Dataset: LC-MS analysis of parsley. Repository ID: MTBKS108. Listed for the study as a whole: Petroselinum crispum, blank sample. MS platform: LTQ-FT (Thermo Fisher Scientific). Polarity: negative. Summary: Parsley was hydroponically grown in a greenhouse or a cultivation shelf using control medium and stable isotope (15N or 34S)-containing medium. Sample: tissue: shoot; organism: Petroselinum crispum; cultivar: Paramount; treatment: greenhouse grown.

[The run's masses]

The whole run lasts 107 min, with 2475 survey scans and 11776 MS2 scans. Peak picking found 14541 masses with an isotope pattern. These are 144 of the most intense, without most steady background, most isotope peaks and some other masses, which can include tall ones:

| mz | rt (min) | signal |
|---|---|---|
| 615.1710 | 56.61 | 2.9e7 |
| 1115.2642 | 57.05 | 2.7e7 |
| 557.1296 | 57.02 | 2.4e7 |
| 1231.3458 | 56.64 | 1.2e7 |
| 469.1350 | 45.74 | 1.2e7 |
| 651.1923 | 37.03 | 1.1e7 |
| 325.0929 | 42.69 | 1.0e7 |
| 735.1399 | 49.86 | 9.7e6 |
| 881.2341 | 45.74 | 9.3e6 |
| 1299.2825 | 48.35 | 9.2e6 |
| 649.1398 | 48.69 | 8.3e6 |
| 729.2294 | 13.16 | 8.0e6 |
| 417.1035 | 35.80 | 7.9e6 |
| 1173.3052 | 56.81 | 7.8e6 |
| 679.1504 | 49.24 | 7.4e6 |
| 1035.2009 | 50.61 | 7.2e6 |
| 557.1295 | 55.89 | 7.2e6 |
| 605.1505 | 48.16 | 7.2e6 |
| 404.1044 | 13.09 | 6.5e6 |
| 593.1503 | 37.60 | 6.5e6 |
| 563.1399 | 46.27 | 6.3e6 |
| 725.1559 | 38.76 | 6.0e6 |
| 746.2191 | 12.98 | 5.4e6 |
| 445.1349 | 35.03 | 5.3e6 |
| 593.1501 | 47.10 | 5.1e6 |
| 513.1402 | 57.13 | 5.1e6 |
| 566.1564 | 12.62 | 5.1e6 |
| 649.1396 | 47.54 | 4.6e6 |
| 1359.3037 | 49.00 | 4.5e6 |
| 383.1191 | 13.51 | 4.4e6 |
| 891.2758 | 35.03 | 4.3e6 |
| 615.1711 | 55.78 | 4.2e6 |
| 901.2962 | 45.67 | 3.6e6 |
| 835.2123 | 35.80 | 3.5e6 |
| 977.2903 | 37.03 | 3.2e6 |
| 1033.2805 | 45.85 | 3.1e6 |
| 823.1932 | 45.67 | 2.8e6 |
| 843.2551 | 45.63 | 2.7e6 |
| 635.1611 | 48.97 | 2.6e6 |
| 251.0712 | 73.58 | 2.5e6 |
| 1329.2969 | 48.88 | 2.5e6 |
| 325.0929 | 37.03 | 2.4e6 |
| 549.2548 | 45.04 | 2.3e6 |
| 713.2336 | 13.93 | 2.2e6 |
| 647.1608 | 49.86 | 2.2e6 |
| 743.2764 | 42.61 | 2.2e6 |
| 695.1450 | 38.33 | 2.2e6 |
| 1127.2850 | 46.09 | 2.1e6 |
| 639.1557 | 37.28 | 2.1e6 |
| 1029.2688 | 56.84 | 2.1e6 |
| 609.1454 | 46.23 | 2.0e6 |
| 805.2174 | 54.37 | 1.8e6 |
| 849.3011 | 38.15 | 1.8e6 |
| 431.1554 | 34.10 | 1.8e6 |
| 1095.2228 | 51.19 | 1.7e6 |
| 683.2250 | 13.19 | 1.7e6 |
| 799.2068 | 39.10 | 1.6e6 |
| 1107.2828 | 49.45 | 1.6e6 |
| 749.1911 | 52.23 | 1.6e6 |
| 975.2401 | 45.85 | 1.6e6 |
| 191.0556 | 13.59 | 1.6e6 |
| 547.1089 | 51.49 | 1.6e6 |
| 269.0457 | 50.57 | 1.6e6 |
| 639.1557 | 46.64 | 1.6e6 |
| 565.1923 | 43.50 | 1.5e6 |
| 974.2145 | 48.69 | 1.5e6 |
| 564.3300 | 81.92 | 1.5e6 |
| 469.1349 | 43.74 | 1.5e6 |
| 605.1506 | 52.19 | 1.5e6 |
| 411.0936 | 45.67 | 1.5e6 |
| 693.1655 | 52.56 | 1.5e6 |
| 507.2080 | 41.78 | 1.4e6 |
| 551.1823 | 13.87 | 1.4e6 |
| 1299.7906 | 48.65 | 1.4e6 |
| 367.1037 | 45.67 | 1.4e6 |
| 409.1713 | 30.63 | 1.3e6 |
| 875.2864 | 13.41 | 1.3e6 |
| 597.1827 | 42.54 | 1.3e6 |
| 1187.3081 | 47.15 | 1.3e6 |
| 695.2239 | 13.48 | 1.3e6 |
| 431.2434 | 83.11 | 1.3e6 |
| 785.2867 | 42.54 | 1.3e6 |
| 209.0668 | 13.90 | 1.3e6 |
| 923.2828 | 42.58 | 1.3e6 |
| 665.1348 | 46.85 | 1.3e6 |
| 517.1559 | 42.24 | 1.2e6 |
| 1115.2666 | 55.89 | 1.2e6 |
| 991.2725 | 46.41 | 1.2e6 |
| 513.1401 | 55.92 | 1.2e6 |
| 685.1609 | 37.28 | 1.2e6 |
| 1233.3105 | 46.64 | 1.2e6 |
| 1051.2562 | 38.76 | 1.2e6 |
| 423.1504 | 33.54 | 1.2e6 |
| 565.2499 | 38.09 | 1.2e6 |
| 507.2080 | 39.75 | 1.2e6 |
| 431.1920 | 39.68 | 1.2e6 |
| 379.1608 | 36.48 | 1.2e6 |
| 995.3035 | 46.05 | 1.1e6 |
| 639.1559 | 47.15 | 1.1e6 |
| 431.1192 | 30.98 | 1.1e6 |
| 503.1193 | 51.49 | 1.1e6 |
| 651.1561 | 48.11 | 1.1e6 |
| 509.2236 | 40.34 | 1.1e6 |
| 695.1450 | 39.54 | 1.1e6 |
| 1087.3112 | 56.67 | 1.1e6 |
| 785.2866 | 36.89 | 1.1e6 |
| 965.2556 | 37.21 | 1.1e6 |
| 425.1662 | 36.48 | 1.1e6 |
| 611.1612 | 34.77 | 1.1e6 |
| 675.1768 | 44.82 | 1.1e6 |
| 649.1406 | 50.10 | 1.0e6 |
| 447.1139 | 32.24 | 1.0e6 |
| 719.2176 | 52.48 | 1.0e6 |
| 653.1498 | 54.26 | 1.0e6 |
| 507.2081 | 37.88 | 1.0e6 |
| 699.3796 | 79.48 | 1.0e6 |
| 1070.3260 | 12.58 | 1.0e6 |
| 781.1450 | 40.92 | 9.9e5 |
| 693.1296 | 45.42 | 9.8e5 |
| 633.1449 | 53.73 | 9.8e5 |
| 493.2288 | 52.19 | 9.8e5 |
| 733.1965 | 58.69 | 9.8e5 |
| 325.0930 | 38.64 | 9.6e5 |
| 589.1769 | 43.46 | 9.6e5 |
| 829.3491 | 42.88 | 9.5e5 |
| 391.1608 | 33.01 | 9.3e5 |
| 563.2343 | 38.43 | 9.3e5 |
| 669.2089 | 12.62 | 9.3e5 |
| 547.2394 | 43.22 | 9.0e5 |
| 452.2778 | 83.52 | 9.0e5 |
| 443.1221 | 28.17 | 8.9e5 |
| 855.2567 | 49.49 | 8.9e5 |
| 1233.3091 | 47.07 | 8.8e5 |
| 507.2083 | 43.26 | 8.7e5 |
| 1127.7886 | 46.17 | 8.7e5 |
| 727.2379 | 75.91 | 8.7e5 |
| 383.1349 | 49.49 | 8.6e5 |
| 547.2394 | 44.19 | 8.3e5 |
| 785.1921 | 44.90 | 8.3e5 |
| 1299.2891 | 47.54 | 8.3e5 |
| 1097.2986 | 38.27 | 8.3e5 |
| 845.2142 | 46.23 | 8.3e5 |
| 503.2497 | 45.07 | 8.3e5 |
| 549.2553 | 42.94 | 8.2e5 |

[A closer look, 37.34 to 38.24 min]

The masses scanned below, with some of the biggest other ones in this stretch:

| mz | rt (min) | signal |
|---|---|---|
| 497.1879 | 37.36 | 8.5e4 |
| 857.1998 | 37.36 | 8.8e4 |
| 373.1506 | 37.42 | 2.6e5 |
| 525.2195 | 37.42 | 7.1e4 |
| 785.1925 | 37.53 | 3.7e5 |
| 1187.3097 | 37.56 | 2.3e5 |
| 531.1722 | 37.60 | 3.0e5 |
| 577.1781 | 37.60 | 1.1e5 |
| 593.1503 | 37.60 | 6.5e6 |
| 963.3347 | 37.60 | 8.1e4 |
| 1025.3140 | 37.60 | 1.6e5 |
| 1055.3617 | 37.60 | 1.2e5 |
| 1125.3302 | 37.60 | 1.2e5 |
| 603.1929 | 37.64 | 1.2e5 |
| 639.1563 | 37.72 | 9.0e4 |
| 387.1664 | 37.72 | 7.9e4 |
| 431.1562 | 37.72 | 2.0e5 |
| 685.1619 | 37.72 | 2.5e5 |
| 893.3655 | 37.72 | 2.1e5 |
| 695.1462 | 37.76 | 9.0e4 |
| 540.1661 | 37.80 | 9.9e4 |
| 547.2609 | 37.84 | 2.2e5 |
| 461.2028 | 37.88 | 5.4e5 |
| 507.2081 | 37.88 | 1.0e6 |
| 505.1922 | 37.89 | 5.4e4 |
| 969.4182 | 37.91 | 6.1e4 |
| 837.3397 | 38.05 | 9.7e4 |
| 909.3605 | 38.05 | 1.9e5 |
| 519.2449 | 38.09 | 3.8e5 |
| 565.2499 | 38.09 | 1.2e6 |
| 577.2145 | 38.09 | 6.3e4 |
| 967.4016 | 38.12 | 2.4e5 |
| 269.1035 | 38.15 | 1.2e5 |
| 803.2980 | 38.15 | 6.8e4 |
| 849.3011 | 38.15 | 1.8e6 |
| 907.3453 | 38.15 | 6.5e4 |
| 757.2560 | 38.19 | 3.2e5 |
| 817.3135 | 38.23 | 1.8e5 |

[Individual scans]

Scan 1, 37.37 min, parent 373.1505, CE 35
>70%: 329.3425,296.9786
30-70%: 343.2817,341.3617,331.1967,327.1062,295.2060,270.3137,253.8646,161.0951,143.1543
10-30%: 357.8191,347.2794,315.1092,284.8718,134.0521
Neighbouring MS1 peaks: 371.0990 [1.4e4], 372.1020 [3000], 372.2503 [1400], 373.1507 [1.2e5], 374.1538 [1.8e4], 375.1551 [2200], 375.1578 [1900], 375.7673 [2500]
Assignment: Best ion formula, uncertain: C17H25O9-. A better scan would help confirm this. Some main peaks are unassigned, so the spectrum may be mixed.

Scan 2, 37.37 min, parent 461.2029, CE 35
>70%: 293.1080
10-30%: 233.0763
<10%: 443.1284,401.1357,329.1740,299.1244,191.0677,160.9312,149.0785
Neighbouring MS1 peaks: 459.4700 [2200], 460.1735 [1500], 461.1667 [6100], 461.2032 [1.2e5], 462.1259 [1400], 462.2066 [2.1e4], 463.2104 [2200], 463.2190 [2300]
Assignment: Ion formula C21H33O11-; adduct and structure open. A better scan would help confirm this.

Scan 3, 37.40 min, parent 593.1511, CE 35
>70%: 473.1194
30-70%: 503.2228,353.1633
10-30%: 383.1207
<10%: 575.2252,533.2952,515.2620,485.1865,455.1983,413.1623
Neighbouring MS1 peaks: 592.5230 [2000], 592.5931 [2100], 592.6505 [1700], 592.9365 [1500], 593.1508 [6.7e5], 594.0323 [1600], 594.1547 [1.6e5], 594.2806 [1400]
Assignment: Ion formula C27H29O15-; adduct and structure open. A better scan would help confirm this. Some main peaks are unassigned, so the spectrum may be mixed.

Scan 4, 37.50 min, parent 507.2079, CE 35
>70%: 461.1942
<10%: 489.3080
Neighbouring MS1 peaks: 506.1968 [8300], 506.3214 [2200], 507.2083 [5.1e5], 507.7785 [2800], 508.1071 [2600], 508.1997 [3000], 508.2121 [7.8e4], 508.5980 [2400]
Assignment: Ion formula C22H35O13-; adduct and structure open. A better scan would help confirm this. Some main peaks are unassigned, so the spectrum may be mixed.

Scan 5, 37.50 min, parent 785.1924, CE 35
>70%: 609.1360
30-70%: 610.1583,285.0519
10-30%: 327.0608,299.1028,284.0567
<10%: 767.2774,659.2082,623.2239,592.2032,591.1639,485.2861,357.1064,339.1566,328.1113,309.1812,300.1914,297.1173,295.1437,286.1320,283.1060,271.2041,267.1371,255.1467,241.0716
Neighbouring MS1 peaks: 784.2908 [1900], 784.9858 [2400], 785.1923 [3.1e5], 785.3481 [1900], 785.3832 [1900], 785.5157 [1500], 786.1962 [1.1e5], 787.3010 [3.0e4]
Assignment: Best ion formula, uncertain: C37H37O19-. A better scan would help confirm this.

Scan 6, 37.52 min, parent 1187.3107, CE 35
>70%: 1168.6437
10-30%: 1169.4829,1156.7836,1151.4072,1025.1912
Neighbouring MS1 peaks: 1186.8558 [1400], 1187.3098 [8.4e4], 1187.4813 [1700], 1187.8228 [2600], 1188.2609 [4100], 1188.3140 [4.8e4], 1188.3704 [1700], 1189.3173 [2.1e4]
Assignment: Ion formula C54H59O30-; adduct and structure open. A better scan would help confirm this. Some main peaks are unassigned, so the spectrum may be mixed.

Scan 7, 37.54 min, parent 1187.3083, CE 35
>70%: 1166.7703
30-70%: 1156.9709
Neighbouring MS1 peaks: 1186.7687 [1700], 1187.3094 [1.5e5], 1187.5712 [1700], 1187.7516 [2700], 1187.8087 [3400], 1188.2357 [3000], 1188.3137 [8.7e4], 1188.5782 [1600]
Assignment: Best ion formula, uncertain: C54H59O30-. A better scan would help confirm this. Some main peaks are unassigned, so the spectrum may be mixed.

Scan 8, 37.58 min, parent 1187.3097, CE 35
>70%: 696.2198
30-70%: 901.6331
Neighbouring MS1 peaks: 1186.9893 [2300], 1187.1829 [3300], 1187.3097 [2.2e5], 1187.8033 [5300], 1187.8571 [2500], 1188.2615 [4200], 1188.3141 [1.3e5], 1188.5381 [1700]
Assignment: Best ion formula, uncertain: C54H59O30-. A better scan would help confirm this. (p = 0.89)

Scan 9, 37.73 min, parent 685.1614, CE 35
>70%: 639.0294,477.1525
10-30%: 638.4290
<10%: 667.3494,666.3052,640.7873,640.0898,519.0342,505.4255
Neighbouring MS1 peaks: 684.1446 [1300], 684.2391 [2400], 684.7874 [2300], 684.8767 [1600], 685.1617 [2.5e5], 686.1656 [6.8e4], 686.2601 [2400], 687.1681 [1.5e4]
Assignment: Best ion formula, uncertain: C29H33O19-. A better scan would help confirm this. Some main peaks are unassigned, so the spectrum may be mixed.

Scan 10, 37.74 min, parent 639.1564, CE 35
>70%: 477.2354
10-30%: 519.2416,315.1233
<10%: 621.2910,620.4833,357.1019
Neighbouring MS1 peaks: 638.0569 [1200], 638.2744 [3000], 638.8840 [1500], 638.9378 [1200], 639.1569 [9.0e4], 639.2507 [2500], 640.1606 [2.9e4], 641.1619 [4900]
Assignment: Best ion formula, uncertain: C28H31O17-. A better scan would help confirm this. Some main peaks are unassigned, so the spectrum may be mixed.

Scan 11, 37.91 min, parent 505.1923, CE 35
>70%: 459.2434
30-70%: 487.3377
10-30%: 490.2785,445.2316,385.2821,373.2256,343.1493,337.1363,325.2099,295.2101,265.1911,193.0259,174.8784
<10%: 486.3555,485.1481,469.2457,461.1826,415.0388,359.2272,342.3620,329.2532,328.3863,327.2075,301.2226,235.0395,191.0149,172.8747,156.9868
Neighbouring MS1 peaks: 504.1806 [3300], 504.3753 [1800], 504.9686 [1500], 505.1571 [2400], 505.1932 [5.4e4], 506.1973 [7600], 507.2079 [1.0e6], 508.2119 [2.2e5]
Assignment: Best ion formula, uncertain: C22H33O13-. A better scan would help confirm this. Some main peaks are unassigned, so the spectrum may be mixed.

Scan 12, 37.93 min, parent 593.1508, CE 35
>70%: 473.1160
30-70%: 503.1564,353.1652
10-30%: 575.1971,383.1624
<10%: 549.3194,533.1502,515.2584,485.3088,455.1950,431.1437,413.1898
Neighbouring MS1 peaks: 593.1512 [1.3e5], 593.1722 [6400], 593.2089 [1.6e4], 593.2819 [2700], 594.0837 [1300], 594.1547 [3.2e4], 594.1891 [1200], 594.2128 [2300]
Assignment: Best ion formula, uncertain: C27H29O15-. A better scan would help confirm this. Some main peaks are unassigned, so the spectrum may be mixed.

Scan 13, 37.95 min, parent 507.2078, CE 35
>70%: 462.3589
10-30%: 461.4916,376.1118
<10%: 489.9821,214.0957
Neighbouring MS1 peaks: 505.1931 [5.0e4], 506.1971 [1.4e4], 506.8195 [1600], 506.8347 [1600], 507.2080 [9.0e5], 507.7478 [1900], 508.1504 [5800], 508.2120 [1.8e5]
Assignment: Ion formula C22H35O13-; adduct and structure open. A better scan would help confirm this. Some main peaks are unassigned, so the spectrum may be mixed.

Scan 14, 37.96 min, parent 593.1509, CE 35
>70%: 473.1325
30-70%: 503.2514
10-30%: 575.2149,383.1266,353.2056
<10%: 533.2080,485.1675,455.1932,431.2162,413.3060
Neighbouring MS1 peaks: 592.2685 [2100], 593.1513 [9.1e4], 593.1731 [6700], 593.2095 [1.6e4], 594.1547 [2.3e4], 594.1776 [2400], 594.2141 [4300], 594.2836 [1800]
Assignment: Best ion formula, uncertain: C27H29O15-.

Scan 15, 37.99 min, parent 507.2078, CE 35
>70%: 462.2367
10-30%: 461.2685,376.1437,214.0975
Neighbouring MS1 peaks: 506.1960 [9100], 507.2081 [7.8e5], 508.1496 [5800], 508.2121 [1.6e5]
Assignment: Ion formula C22H35O13-; adduct and structure open. A better scan would help confirm this. Some main peaks are unassigned, so the spectrum may be mixed.

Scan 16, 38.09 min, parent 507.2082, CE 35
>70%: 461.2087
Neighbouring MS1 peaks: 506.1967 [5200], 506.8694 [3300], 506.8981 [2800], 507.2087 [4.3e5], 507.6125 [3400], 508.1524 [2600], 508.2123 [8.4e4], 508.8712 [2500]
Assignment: Ion formula C22H35O13-; adduct and structure open.

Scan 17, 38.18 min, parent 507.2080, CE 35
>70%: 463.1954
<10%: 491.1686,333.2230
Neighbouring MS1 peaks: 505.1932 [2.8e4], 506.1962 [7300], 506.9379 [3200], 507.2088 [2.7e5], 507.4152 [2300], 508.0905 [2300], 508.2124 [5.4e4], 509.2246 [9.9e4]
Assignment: Best ion formula, uncertain: C22H35O13-. A better scan would help confirm this. Some main peaks are unassigned, so the spectrum may be mixed.

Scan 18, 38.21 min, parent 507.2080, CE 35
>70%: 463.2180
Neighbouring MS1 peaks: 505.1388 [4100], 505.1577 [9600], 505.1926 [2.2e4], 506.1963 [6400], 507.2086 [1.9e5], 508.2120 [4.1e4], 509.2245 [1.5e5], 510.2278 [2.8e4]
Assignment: Best ion formula, uncertain: C22H35O13-. (p = 0.71).
Peaks: 463.2180 C21H35O11- (loss of CO2)

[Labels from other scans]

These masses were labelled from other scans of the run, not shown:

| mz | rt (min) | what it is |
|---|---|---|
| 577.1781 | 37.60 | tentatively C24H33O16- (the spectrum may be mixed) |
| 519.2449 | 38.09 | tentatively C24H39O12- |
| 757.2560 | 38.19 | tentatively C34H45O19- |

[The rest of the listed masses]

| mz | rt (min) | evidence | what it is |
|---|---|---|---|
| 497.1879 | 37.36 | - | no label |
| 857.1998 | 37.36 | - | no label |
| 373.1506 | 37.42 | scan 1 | tentatively C17H25O9- (the spectrum may be mixed) |
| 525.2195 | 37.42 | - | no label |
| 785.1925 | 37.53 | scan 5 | tentatively C37H37O19- |
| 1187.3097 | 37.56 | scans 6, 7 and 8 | probably C54H59O30- (the spectrum may be mixed) |
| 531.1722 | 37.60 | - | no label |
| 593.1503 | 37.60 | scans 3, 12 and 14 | probably C27H29O15- (the spectrum may be mixed) |
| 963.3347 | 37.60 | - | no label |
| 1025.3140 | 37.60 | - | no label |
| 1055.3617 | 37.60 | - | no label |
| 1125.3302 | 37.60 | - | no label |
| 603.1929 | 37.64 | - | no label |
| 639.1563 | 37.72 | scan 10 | tentatively C28H31O17- (the spectrum may be mixed) |
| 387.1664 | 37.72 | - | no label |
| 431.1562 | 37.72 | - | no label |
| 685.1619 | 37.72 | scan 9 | tentatively C29H33O19- (the spectrum may be mixed) |
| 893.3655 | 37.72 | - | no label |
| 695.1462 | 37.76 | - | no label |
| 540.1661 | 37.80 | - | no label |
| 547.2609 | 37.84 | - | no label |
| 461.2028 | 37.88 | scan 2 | probably C21H33O11- |
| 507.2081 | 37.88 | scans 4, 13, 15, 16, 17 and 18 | probably C22H35O13- (the spectrum may be mixed) |
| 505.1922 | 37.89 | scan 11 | tentatively C22H33O13- (the spectrum may be mixed) |
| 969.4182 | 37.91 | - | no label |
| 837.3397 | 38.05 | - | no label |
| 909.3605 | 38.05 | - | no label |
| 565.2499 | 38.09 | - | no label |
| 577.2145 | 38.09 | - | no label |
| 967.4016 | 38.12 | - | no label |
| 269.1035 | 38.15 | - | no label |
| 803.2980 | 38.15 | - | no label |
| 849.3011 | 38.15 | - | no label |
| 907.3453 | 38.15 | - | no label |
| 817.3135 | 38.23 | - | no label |